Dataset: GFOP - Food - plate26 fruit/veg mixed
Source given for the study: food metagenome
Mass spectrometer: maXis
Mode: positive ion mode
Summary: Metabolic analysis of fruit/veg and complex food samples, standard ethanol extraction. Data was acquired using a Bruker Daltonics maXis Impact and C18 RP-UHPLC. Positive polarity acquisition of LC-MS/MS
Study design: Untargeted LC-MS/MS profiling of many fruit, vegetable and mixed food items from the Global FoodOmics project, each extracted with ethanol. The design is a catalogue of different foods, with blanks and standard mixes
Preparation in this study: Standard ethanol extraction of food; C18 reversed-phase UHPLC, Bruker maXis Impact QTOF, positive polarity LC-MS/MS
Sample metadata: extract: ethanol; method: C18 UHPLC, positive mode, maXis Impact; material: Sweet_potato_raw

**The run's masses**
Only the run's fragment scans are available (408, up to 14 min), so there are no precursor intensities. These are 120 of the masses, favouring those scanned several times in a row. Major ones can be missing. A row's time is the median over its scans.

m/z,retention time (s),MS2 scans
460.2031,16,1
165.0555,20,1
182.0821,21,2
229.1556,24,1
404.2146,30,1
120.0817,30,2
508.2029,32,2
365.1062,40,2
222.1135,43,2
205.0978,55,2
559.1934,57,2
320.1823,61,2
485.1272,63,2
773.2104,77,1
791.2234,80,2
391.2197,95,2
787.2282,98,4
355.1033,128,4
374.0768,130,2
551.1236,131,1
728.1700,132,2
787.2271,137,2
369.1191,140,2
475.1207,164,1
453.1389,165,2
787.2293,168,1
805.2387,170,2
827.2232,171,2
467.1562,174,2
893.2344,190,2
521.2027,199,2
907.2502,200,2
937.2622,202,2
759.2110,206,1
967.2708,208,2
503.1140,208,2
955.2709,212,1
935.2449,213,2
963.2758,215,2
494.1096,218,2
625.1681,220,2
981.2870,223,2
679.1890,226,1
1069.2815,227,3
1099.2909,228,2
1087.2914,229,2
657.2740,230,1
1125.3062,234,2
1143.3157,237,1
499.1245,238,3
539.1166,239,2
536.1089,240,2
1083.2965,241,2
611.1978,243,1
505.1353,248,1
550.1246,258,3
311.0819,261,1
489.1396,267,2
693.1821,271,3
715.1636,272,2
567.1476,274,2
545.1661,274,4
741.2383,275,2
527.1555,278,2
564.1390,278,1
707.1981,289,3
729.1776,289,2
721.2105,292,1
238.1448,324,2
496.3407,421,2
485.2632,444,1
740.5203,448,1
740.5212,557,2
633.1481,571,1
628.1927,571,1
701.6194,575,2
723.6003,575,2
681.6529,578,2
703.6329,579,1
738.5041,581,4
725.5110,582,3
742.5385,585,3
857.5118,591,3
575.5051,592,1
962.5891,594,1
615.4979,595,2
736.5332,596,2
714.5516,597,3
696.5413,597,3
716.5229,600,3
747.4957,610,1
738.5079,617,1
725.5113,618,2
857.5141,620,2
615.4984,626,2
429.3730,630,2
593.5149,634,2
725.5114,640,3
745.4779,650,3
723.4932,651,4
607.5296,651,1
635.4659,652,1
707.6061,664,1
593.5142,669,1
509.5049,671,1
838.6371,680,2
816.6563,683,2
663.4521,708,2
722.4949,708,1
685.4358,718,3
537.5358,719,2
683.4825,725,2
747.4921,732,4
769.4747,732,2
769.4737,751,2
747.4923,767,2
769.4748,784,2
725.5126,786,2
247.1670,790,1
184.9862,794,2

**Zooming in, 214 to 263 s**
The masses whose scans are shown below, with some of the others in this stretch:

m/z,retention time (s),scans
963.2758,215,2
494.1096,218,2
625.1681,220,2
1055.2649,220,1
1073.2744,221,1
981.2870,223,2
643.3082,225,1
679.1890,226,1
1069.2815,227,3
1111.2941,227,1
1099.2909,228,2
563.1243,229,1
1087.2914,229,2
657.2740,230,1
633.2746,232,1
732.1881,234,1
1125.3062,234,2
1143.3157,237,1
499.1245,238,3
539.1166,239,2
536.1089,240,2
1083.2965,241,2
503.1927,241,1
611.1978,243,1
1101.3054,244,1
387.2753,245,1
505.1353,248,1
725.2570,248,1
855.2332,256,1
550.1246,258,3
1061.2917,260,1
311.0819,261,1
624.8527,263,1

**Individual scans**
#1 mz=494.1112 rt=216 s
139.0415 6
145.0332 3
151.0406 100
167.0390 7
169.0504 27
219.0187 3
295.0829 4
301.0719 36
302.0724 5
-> Ranked ion formulas (unconfirmed): C25H20NO10+ 0.27; C22H24NO10S+ 0.24.

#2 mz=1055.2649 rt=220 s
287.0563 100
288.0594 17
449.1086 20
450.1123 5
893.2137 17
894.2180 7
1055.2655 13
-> Tentative composition C49H51O26+.
Peak assignments: 287.0563 C15H11O6+; 893.2137 C43H41O21+; 1055.2655 C49H51O26+ precursor

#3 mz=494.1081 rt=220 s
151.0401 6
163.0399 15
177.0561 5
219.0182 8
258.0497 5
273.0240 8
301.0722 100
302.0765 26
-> Ranked ion formulas (unconfirmed): C25H20NO10+ 0.14.

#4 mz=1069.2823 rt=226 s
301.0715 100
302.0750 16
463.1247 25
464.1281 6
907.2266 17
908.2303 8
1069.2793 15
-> Level 3: related to the [M]+ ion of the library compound, COc1cc(-c2[o+]c3cccc(OC4OC(CO)C(O)C(O)C4O)c3cc2OC2OC(COC3OC(C)C(OC(=O)C=Cc4ccc(O)cc4)C(O)C3O)C(O)C(O)C2O)cc(O)c1O, with +C7H4O4 (+152.0110 Da). Ion formula C50H53O26+.
Peak assignments: 301.0715 C16H13O6+; 1069.2793 C50H53O26+ precursor

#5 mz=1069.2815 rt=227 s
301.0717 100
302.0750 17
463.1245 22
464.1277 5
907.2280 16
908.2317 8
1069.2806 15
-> Level 3: related to the [M]+ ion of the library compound, COc1cc(-c2[o+]c3cccc(OC4OC(CO)C(O)C(O)C4O)c3cc2OC2OC(COC3OC(C)C(OC(=O)C=Cc4ccc(O)cc4)C(O)C3O)C(O)C(O)C2O)cc(O)c1O, with +C7H4O4 (+152.0110 Da). That gives C50H53O26+.
Peak assignments: 301.0717 C16H13O6+; 907.2280 C44H43O21+; 1069.2806 C50H53O26+ precursor

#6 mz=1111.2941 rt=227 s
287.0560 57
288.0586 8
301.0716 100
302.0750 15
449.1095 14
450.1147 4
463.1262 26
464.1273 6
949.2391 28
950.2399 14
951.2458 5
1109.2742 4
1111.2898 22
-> Ion C52H55O27+, likely [M]+ of C52H55O27; structure open. Class: Flavonoids.
Peak assignments: 287.0560 C15H11O6+; 301.0716 C16H13O6+; 463.1262 C22H23O11+; 949.2391 C46H45O22+; 1111.2898 C52H55O27+ precursor
Ranked candidates for C52H55O27 [M]+: YGM 4B, COc1cc(-c2[o+]c3cc(O)cc(OC4OC(CO)C(O)C(O)C4O)c3cc2OC2OC(COC(=O)C=Cc3ccc(O)c(O)c3)C(O)C(O)C2OC2OC(COC(=O)C=Cc3ccc(O)c(O)c3)C(O)C(O)C2O)ccc1O, p=21%; COc1cc(C=CC(=O)OCC2OC(OC3C(Oc4cc5c(OC6OC(CO)C(O)C(O)C6O)cc(O)cc5[o+]c4-c4ccc(O)c(OC)c4)OC(OC(=O)C=Cc4ccc(O)c(O)c4)C(O)C3O)C(O)C(O)C2O)ccc1O, p=4%; not listed, p=75%

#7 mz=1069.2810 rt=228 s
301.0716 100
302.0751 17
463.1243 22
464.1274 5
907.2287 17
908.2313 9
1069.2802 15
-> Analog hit: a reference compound | COc1cc(-c2[o+]c3cccc(OC4OC(CO)C(O)C(O)C4O)c3cc2OC2OC(COC3OC(C)C(OC(=O)C=Cc4ccc(O)cc4)C(O)C3O)C(O)C(O)C2O)cc(O)c1O | [M]+ | delta +152.0110 | +C7H4O4. That gives C50H53O26+.
Peak assignments: 301.0716 C16H13O6+; 907.2287 C44H43O21+; 1069.2802 C50H53O26+ precursor

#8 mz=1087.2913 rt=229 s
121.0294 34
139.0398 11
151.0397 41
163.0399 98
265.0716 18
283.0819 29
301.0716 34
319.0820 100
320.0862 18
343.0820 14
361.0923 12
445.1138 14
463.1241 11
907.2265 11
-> Tentative composition C50H55O27+. Another ion of the same compound would help confirm this.
Peak assignments: 121.0294 C7H5O2+; 139.0398 C7H7O3+; 151.0397 C8H7O3+; 163.0399 C9H7O3+; 265.0716 C13H13O6+; 283.0819 C13H15O7+; 301.0716 C16H13O6+; 319.0820 C16H15O7+; 343.0820 C18H15O7+

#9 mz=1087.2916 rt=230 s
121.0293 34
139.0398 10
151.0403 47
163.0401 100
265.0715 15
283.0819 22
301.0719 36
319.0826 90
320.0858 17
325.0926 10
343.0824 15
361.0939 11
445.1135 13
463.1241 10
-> Ion formula C50H55O27+; adduct and structure open. Another ion of the same compound would help confirm this.
Peak assignments: 121.0293 C7H5O2+; 139.0398 C7H7O3+; 151.0403 C8H7O3+; 163.0401 C9H7O3+; 265.0715 C13H13O6+; 283.0819 C13H15O7+; 301.0719 C16H13O6+; 319.0826 C16H15O7+; 325.0926 C15H17O8+; 343.0824 C18H15O7+; 361.0939 C18H17O8+

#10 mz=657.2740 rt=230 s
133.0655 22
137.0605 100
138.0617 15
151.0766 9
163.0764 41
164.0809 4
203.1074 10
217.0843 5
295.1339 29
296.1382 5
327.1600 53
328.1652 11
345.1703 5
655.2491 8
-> Tentative composition C31H45O15+.
Peak assignments: 133.0655 C9H9O+; 137.0605 C8H9O2+; 151.0766 C9H11O2+; 163.0764 C10H11O2+; 203.1074 C13H15O2+; 295.1339 C19H19O3+; 327.1600 C20H23O4+; 345.1703 C20H25O5+
Ranked candidates for C31H44O15 [M+H]+: COc1cc(CC(COC2OC(CO)C(O)C(O)C2O)C(COC2OC(CO)C(O)C(O)C2O)Cc2ccc(O)cc2)ccc1O, p=27%; not listed, p=73%

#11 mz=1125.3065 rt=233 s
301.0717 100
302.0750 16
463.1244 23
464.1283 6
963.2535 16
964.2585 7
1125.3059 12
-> Tentatively COc1cc(C=CC(=O)OC2C(OC3C(Oc4cc5c(OC6OC(CO)C(O)C(O)C6O)cc(O)cc5[o+]c4-c4ccc(O)c(O)c4)OC(COC(=O)C=Cc4ccc(O)cc4)C(O)C3O)OC(CO)C(O)C2O)cc(OC)c1O or a related isomer (C53H57O27, [M]+). Class: Flavonoids.
Peak assignments: 301.0717 C16H13O6+; 1125.3059 C53H57O27+ precursor

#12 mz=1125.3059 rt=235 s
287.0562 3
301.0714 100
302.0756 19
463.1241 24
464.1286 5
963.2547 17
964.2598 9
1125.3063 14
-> Tentatively COc1cc(C=CC(=O)OC2C(OC3C(Oc4cc5c(OC6OC(CO)C(O)C(O)C6O)cc(O)cc5[o+]c4-c4ccc(O)c(O)c4)OC(COC(=O)C=Cc4ccc(O)cc4)C(O)C3O)OC(CO)C(O)C2O)cc(OC)c1O or a related isomer (C53H57O27, [M]+). Class: Flavonoids.
Peak assignments: 301.0714 C16H13O6+; 963.2547 C47H47O22+; 1125.3063 C53H57O27+ precursor

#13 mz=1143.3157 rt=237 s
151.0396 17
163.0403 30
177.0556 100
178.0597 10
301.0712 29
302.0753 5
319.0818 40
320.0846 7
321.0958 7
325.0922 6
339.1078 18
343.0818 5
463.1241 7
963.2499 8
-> Tentative composition C53H59O28+. Another ion of the same compound would help confirm this.
Peak assignments: 151.0396 C8H7O3+; 163.0403 C9H7O3+; 177.0556 C10H9O3+; 301.0712 C16H13O6+; 319.0818 C16H15O7+; 325.0922 C15H17O8+; 343.0818 C18H15O7+

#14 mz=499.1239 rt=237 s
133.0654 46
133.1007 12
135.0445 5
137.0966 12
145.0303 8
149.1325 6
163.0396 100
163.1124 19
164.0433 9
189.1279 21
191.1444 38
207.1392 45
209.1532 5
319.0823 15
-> Ion formula C25H23O11+; adduct and structure open.
Peak assignments: 133.0654 C9H9O+; 133.1007 C10H13+; 135.0445 C8H7O2+; 137.0966 C9H13O+; 145.0303 C9H5O2+; 163.0396 C9H7O3+; 163.1124 C11H15O+; 189.1279 C13H17O+; 319.0823 C16H15O7+
Ranked candidates: 1,4-Dicaffeoylquinic acid, O=C(C=Cc1ccc(O)c(O)c1)OC1C(O)CC(OC(=O)C=Cc2ccc(O)c(O)c2)(C(=O)O)CC1O as [M+H-H2O]+, p=11%; Isochlorogenic acid A, O=C(C=Cc1ccc(O)c(O)c1)OC1CC(O)(C(=O)O)CC(OC(=O)C=Cc2ccc(O)c(O)c2)C1O as [M+H-H2O]+, p=9%; Cynarin, O=C(C=Cc1ccc(O)c(O)c1)OC1CC(OC(=O)C=Cc2ccc(O)c(O)c2)(C(=O)O)CC(O)C1O as [M+H-H2O]+, p=6%; 3,4-di-O-caffeoylquinic acid, O=C(C=Cc1ccc(O)c(O)c1)OC1CC(O)(C(=O)O)CC(O)C1OC(=O)C=Cc1ccc(O)c(O)c1 as [M+H-H2O]+, p=6%; 3,4-Dicaffeoyl-1,5-quinolactone, O=C(C=Cc1ccc(O)c(O)c1)OC1CC2(O)CC(OC2=O)C1OC(=O)C=Cc1ccc(O)c(O)c1 as [M+H]+, p=6%; not listed, p=62%

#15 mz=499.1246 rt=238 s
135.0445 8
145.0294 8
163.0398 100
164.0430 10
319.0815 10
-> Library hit: Isochlorogenic acid A; C25H24O12; [M+H-H2O]+; c1(O)ccc(C=CC(=O)OC2CC(O)(C(=O)O)CC(OC(=O)C=Cc3ccc(O)c(O)c3)C2O)cc1O. Ambiguous: Cynarin (O=C(C=Cc1ccc(O)c(O)c1)OC1CC(OC(=O)C=Cc2ccc(O)c(O)c2)(C(=O)O)CC(O)C1O) fits too. (Organic oxygen compounds / Organooxygen compounds).
Peak assignments: 135.0445 C8H7O2+; 145.0294 C9H5O2+; 163.0398 C9H7O3+; 319.0815 C16H15O7+

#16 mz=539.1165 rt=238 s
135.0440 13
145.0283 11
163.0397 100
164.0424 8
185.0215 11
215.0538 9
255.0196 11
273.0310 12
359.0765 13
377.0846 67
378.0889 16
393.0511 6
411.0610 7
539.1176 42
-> Isochlorogenic acid A, O=C(C=Cc1ccc(O)c(O)c1)OC1CC(O)(C(=O)O)CC(OC(=O)C=Cc2ccc(O)c(O)c2)C1O or a close isomer (C25H24O12, [M+Na]+).
Peak assignments: 163.0397 C9H7O3+; 185.0215 C9H6NaO3+; 215.0538 C7H12NaO6+; 393.0511 C17H13O11+; 539.1176 C25H24NaO12+ precursor
Ranked candidates for C25H24O12 [M+Na]+: Isochlorogenic acid A, O=C(C=Cc1ccc(O)c(O)c1)OC1CC(O)(C(=O)O)CC(OC(=O)C=Cc2ccc(O)c(O)c2)C1O, p=28%; O=C(C=Cc1ccc(O)c(O)c1)OC1CC(OC(=O)C=Cc2ccc(O)c(O)c2)C(O)C(O)(C(=O)O)C1, p=12%; 1,4-Dicaffeoylquinic acid, O=C(C=Cc1ccc(O)c(O)c1)OC1C(O)CC(OC(=O)C=Cc2ccc(O)c(O)c2)(C(=O)O)CC1O, p=9%; O=C(C=Cc1ccc(O)c(O)c1)OC1CCC(OC(=O)C=Cc2ccc(O)c(O)c2)(C(=O)O)C(O)C1O, p=6%; O=C(C=Cc1ccc(O)c(O)c1)OC1CC(O)(C(=O)O)CC(O)C1OC(=O)C=Cc1cccc(O)c1O, p=5%; not listed, p=40%

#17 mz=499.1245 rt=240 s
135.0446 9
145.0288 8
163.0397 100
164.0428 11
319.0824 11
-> Putatively Isochlorogenic acid A (C25H24O12, [M+H-H2O]+): c1cc(O)c(O)cc1C=CC(=O)OC1CC(O)(C(=O)O)CC(OC(=O)C=Cc2ccc(O)c(O)c2)C1O Alternative with the same formula: Cynarin (O=C(C=Cc1ccc(O)c(O)c1)OC1CC(OC(=O)C=Cc2ccc(O)c(O)c2)(C(=O)O)CC(O)C1O). Belongs to Organic oxygen compounds > Organooxygen compounds.
Peak assignments: 135.0446 C8H7O2+; 145.0288 C9H5O2+; 163.0397 C9H7O3+; 319.0824 C16H15O7+

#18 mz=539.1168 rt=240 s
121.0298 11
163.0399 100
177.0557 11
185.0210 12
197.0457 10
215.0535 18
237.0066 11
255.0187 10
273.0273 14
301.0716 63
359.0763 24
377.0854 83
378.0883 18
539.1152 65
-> Ion C25H24NaO12+, likely [M+Na]+ of C25H24O12; structure open.
Peak assignments: 121.0298 C7H5O2+; 163.0399 C9H7O3+; 177.0557 C10H9O3+; 185.0210 C9H6NaO3+; 215.0535 C7H12NaO6+; 273.0273 C10H9O9+; 539.1152 C25H24NaO12+ precursor
Ranked candidates for C25H24O12 [M+Na]+: 3,4-di-O-caffeoylquinic acid, O=C(C=Cc1ccc(O)c(O)c1)OC1CC(O)(C(=O)O)CC(O)C1OC(=O)C=Cc1ccc(O)c(O)c1, p=16%; O=C(C=Cc1ccc(O)c(O)c1)OC1CC(OC(=O)C=Cc2ccc(O)c(O)c2)C(O)C(O)(C(=O)O)C1, p=11%; Isochlorogenic acid A, O=C(C=Cc1ccc(O)c(O)c1)OC1CC(O)(C(=O)O)CC(OC(=O)C=Cc2ccc(O)c(O)c2)C1O, p=11%; 1,4-Dicaffeoylquinic acid, O=C(C=Cc1ccc(O)c(O)c1)OC1C(O)CC(OC(=O)C=Cc2ccc(O)c(O)c2)(C(=O)O)CC1O, p=10%; not listed, p=52%

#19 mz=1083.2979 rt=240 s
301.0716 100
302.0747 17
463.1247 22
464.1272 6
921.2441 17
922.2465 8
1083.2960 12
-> Tentative composition C51H55O26+.
Peak assignments: 301.0716 C16H13O6+; 921.2441 C45H45O21+; 1083.2960 C51H55O26+ precursor

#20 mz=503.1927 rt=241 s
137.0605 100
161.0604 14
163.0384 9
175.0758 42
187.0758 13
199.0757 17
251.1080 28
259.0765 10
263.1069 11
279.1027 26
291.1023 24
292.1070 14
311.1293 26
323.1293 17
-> [M+H-H2O]+, C26H32O11, COc1cc(C2Oc3c(OC)cc(C=CCO)cc3C2CO)ccc1OC1OC(CO)C(O)C(O)C1O, Dehydrodiconiferyl alcohol 4-O-beta-D-glucopyranoside [level 2] Isomers are not excluded.
Peak assignments: 137.0605 C8H9O2+; 161.0604 C10H9O2+; 175.0758 C11H11O2+; 187.0758 C12H11O2+; 199.0757 C13H11O2+; 251.1080 C17H15O2+; 259.0765 C18H11O2+; 263.1069 C18H15O2+; 279.1027 C18H15O3+; 291.1023 C19H15O3+; 311.1293 C19H19O4+; 323.1293 C20H19O4+

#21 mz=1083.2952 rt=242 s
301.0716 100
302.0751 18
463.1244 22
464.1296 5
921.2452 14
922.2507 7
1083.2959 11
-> Tentative composition C51H55O26+.
Peak assignments: 301.0716 C16H13O6+; 921.2452 C45H45O21+; 1083.2959 C51H55O26+ precursor

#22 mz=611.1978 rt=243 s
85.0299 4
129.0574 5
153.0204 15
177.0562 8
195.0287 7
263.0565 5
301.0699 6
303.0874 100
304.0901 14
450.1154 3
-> Tentatively Hesperidin, COc1ccc(C2CC(=O)c3c(O)cc(OC4OC(COC5OC(C)C(O)C(O)C5O)C(O)C(O)C4O)cc3O2)cc1O or a related isomer (C28H34O15, [M+H]+). Class: Flavonoids.
Peak assignments: 85.0299 C4H5O2+; 153.0204 C7H5O4+; 177.0562 C10H9O3+; 195.0287 C9H7O5+; 263.0565 C13H11O6+; 303.0874 C16H15O6+

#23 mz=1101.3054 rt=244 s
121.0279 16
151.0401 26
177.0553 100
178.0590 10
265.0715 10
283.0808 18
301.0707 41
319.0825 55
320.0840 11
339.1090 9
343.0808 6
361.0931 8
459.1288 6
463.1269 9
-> Tentative composition C51H57O27+.
Peak assignments: 121.0279 C7H5O2+; 151.0401 C8H7O3+; 177.0553 C10H9O3+; 265.0715 C13H13O6+; 283.0808 C13H15O7+; 301.0707 C16H13O6+; 319.0825 C16H15O7+; 339.1090 C16H19O8+; 361.0931 C18H17O8+

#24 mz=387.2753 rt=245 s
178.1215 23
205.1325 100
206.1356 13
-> Ion formula C20H36N4NaO2+; adduct and structure open.
Peak assignments: 178.1215 C9H17NNaO+

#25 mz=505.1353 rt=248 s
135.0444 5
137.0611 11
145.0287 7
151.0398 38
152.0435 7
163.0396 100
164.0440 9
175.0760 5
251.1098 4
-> Ion formula C24H25O12+; adduct and structure open.
Peak assignments: 135.0444 C8H7O2+; 137.0611 C8H9O2+; 145.0287 C9H5O2+; 151.0398 C8H7O3+; 163.0396 C9H7O3+; 175.0760 C11H11O2+; 251.1098 C17H15O2+

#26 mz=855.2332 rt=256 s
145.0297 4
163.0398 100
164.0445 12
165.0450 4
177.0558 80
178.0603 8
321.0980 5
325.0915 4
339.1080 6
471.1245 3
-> Tentative composition C41H43O20+.
Peak assignments: 145.0297 C9H5O2+; 163.0398 C9H7O3+; 177.0558 C10H9O3+; 321.0980 C16H17O7+; 339.1080 C16H19O8+

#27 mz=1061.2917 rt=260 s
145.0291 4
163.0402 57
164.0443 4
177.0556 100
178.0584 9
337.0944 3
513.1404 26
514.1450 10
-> Ion formula C52H53O24+; adduct and structure open.
Peak assignments: 163.0402 C9H7O3+; 177.0556 C10H9O3+
Ranked candidates for C26H26O12 [2M+H]+: 4-Caffeoyl-5-feruloylquinic acid, COc1cc(C=CC(=O)OC2CC(O)(C(=O)O)CC(O)C2OC(=O)C=Cc2ccc(O)c(O)c2)ccc1O, p=7%; COc1cc(C=CC(=O)OC2C(O)CC(O)(C(=O)O)CC2OC(=O)C=Cc2ccc(O)c(O)c2)ccc1O, p=5%; not listed, p=88%

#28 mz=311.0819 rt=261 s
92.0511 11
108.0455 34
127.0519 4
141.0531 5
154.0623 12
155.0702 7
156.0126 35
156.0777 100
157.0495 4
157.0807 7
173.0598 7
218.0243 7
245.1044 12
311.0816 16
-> [M+H]+ of C12H14N4O4S, probably Sulfadimethoxine, COc1cc(NS(=O)(=O)c2ccc(N)cc2)nc(OC)n1. Class: Benzene and substituted derivatives.
Peak assignments: 92.0511 C6H6N+ (piece *c1ccc(N)cc1); 108.0455 C6H6NO+; 154.0623 C6H8N3O2+ (piece *Nc1cc(OC)nc(OC)n1); 155.0702 C8H11O3+; 156.0126 C6H6NO2S+ (piece *S(=O)(=O)c1ccc(N)cc1); 156.0777 C6H10N3O2+ (piece *Nc1cc(OC)nc(OC)n1); 157.0495 C7H9O4+; 218.0243 C6H8N3O4S+ (piece *S(=O)(=O)Nc1cc(OC)nc(OC)n1); 245.1044 C12H13N4O2+ loss of H2O2S; 311.0816 C12H15N4O4S+ precursor
Ranked candidates for C12H14N4O4S [M+H]+: Sulfadimethoxine, COc1cc(NS(=O)(=O)c2ccc(N)cc2)nc(OC)n1, p=79%; sulphamoprine, COc1cc(OC)nc(NS(=O)(=O)c2ccc(N)cc2)n1, p=9%; Sulfadoxine, COc1ncnc(NS(=O)(=O)c2ccc(N)cc2)c1OC, p=5%; not listed, p=7%

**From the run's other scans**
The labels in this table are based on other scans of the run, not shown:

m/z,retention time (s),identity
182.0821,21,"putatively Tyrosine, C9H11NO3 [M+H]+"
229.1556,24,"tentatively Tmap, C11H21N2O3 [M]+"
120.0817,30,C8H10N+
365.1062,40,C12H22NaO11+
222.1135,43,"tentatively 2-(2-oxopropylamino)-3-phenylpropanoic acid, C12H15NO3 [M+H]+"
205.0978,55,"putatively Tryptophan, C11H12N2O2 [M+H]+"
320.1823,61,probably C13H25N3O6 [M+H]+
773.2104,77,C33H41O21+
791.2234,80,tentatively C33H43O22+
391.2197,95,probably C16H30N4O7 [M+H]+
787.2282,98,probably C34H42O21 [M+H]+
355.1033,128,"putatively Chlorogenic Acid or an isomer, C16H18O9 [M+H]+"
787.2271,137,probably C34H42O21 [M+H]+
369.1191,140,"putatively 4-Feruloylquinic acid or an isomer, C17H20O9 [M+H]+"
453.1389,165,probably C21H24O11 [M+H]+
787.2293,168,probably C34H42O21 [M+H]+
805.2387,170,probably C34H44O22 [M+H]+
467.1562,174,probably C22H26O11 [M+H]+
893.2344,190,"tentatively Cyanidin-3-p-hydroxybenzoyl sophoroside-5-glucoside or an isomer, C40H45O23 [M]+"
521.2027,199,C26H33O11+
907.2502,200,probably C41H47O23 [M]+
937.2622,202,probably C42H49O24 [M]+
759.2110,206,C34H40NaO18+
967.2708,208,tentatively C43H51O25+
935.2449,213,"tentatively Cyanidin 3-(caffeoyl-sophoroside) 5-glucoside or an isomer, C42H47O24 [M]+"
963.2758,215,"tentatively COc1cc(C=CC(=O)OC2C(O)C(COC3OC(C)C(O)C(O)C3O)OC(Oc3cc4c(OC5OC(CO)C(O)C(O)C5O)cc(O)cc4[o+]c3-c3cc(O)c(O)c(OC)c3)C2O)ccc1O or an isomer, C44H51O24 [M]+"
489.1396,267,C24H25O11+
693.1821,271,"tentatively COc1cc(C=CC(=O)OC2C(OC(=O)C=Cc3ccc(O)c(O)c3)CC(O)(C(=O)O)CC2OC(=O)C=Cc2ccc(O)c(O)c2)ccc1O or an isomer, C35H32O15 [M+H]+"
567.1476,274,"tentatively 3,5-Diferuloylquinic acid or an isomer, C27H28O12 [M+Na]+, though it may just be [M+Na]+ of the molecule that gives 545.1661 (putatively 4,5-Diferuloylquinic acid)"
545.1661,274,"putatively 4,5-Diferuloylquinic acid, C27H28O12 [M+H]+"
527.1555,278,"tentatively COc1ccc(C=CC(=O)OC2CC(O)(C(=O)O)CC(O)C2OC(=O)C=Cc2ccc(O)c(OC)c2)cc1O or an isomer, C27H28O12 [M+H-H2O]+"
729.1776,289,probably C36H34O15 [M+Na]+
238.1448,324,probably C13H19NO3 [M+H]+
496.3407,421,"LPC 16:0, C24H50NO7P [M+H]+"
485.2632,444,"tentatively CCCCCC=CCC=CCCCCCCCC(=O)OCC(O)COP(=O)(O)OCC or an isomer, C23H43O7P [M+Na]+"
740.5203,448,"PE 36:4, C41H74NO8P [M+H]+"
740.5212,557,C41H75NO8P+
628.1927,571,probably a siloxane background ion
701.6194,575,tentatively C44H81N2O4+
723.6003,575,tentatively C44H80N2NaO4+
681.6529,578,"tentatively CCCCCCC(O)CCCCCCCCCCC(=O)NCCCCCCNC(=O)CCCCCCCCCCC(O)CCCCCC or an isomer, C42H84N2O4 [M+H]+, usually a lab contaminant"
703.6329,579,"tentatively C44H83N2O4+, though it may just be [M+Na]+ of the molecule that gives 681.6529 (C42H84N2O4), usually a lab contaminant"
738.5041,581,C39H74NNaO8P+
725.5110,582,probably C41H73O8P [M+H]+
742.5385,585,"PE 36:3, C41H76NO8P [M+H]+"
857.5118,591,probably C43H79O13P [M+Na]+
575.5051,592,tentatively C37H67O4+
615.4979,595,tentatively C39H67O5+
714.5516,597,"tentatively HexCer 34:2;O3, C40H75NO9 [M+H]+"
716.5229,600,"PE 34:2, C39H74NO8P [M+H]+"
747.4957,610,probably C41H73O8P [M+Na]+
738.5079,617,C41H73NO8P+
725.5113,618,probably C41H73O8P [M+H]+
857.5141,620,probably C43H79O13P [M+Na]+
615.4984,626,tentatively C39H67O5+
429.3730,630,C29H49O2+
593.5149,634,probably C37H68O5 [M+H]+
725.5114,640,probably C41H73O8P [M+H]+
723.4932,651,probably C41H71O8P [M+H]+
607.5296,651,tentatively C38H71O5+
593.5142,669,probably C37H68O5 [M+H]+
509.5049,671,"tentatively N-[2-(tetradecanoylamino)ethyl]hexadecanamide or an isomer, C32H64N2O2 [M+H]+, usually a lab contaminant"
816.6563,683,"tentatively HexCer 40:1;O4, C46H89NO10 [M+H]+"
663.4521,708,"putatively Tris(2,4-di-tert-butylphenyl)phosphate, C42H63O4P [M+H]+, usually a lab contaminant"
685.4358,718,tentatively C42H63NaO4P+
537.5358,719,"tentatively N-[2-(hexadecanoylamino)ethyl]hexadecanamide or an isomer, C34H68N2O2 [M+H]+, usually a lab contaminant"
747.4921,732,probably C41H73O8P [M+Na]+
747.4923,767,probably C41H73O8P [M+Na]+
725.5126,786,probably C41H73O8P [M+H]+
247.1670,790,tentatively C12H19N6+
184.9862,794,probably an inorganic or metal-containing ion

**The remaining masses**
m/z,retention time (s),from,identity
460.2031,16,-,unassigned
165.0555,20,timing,probably [M+H-NH3]+ of the molecule that gives 182.0821 (putatively Tyrosine)
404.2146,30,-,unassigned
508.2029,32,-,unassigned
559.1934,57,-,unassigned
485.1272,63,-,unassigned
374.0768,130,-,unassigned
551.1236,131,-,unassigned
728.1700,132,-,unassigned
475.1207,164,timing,probably [M+Na]+ of the molecule that gives 453.1389 (C21H24O11)
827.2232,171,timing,probably [M+Na]+ of the molecule that gives 805.2387 (C34H44O22)
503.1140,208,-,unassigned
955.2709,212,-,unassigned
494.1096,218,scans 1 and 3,unassigned
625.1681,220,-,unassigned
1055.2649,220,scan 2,tentatively C49H51O26+
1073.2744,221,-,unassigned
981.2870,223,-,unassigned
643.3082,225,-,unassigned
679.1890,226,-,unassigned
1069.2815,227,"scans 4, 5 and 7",C50H53O26+
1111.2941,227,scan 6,probably C52H55O27 [M]+
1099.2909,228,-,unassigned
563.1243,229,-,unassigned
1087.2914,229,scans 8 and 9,tentatively C50H55O27+
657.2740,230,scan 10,tentatively C31H45O15+
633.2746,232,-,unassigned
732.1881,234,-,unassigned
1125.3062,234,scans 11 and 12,"tentatively COc1cc(C=CC(=O)OC2C(OC3C(Oc4cc5c(OC6OC(CO)C(O)C(O)C6O)cc(O)cc5[o+]c4-c4ccc(O)c(O)c4)OC(COC(=O)C=Cc4ccc(O)cc4)C(O)C3O)OC(CO)C(O)C2O)cc(OC)c1O or an isomer, C53H57O27 [M]+"
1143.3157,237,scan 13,tentatively C53H59O28+
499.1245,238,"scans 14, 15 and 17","putatively Isochlorogenic acid A or an isomer, C25H24O12 [M+H-H2O]+"
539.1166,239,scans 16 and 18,"Isochlorogenic acid A or an isomer, C25H24O12 [M+Na]+"
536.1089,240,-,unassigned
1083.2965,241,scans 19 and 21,tentatively C51H55O26+
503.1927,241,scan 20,"putatively Dehydrodiconiferyl alcohol 4-O-beta-D-glucopyranoside or an isomer, C26H32O11 [M+H-H2O]+"
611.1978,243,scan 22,"tentatively Hesperidin or an isomer, C28H34O15 [M+H]+"
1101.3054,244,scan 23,tentatively C51H57O27+
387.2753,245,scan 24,C20H36N4NaO2+
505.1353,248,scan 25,C24H25O12+
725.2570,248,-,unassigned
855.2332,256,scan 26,tentatively C41H43O20+
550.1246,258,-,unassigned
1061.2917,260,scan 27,C52H53O24+
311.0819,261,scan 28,"likely Sulfadimethoxine, C12H14N4O4S [M+H]+, often an added standard"
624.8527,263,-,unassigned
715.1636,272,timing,probably [M+Na]+ of the molecule that gives 693.1821 (C35H32O15)
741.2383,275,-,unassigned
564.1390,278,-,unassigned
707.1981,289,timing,probably [M+H]+ of the molecule that gives 729.1776 (C36H34O15)
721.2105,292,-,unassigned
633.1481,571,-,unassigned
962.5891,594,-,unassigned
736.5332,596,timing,probably [M+Na]+ of the molecule that gives 714.5516 (tentatively HexCer 34:2;O3)
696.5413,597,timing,probably [M+H-H2O]+ of the molecule that gives 714.5516 (tentatively HexCer 34:2;O3)
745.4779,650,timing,probably [M+Na]+ of the molecule that gives 723.4932 (C41H71O8P)
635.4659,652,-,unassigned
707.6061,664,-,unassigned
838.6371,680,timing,probably [M+Na]+ of the molecule that gives 816.6563 (tentatively HexCer 40:1;O4)
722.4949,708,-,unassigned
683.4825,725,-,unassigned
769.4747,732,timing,probably [M+2Na-H]+ of the molecule that gives 747.4921 (C41H73O8P)
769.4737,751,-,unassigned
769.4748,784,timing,probably [M+2Na-H]+ of the molecule that gives 725.5126 (C41H73O8P)

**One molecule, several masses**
- At 21 s, 2 masses probably come from one molecule, putatively Tyrosine (C9H11NO3): 182.0821 [M+H]+ and 165.0555 [M+H-NH3]+.
- At 165 s, 2 masses probably come from one molecule, C21H24O11: 453.1389 [M+H]+ and 475.1207 [M+Na]+.
- At 170 s, 2 masses probably come from one molecule, C34H44O22: 805.2387 [M+H]+ and 827.2232 [M+Na]+.
- At 271 s, 2 masses probably come from one molecule, tentatively COc1cc(C=CC(=O)OC2C(OC(=O)C=Cc3ccc(O)c(O)c3)CC(O)(C(=O)O)CC2OC(=O)C=Cc2ccc(O)c(O)c2)ccc1O or an isomer (C35H32O15): 693.1821 [M+H]+ and 715.1636 [M+Na]+.
- At 289 s, 2 masses probably come from one molecule, C36H34O15: 729.1776 [M+Na]+ and 707.1981 [M+H]+.
- At 597 s, 3 masses probably come from one molecule, tentatively HexCer 34:2;O3 (C40H75NO9): 714.5516 [M+H]+, 736.5332 [M+Na]+ and 696.5413 [M+H-H2O]+.
- At 651 s, 2 masses probably come from one molecule, C41H71O8P: 723.4932 [M+H]+ and 745.4779 [M+Na]+.
- At 683 s, 2 masses probably come from one molecule, tentatively HexCer 40:1;O4 (C46H89NO10): 816.6563 [M+H]+ and 838.6371 [M+Na]+.
- At 732 s, 2 masses probably come from one molecule, C41H73O8P: 747.4921 [M+Na]+ and 769.4747 [M+2Na-H]+.
- At 786 s, 2 masses probably come from one molecule, C41H73O8P: 725.5126 [M+H]+ and 769.4748 [M+2Na-H]+.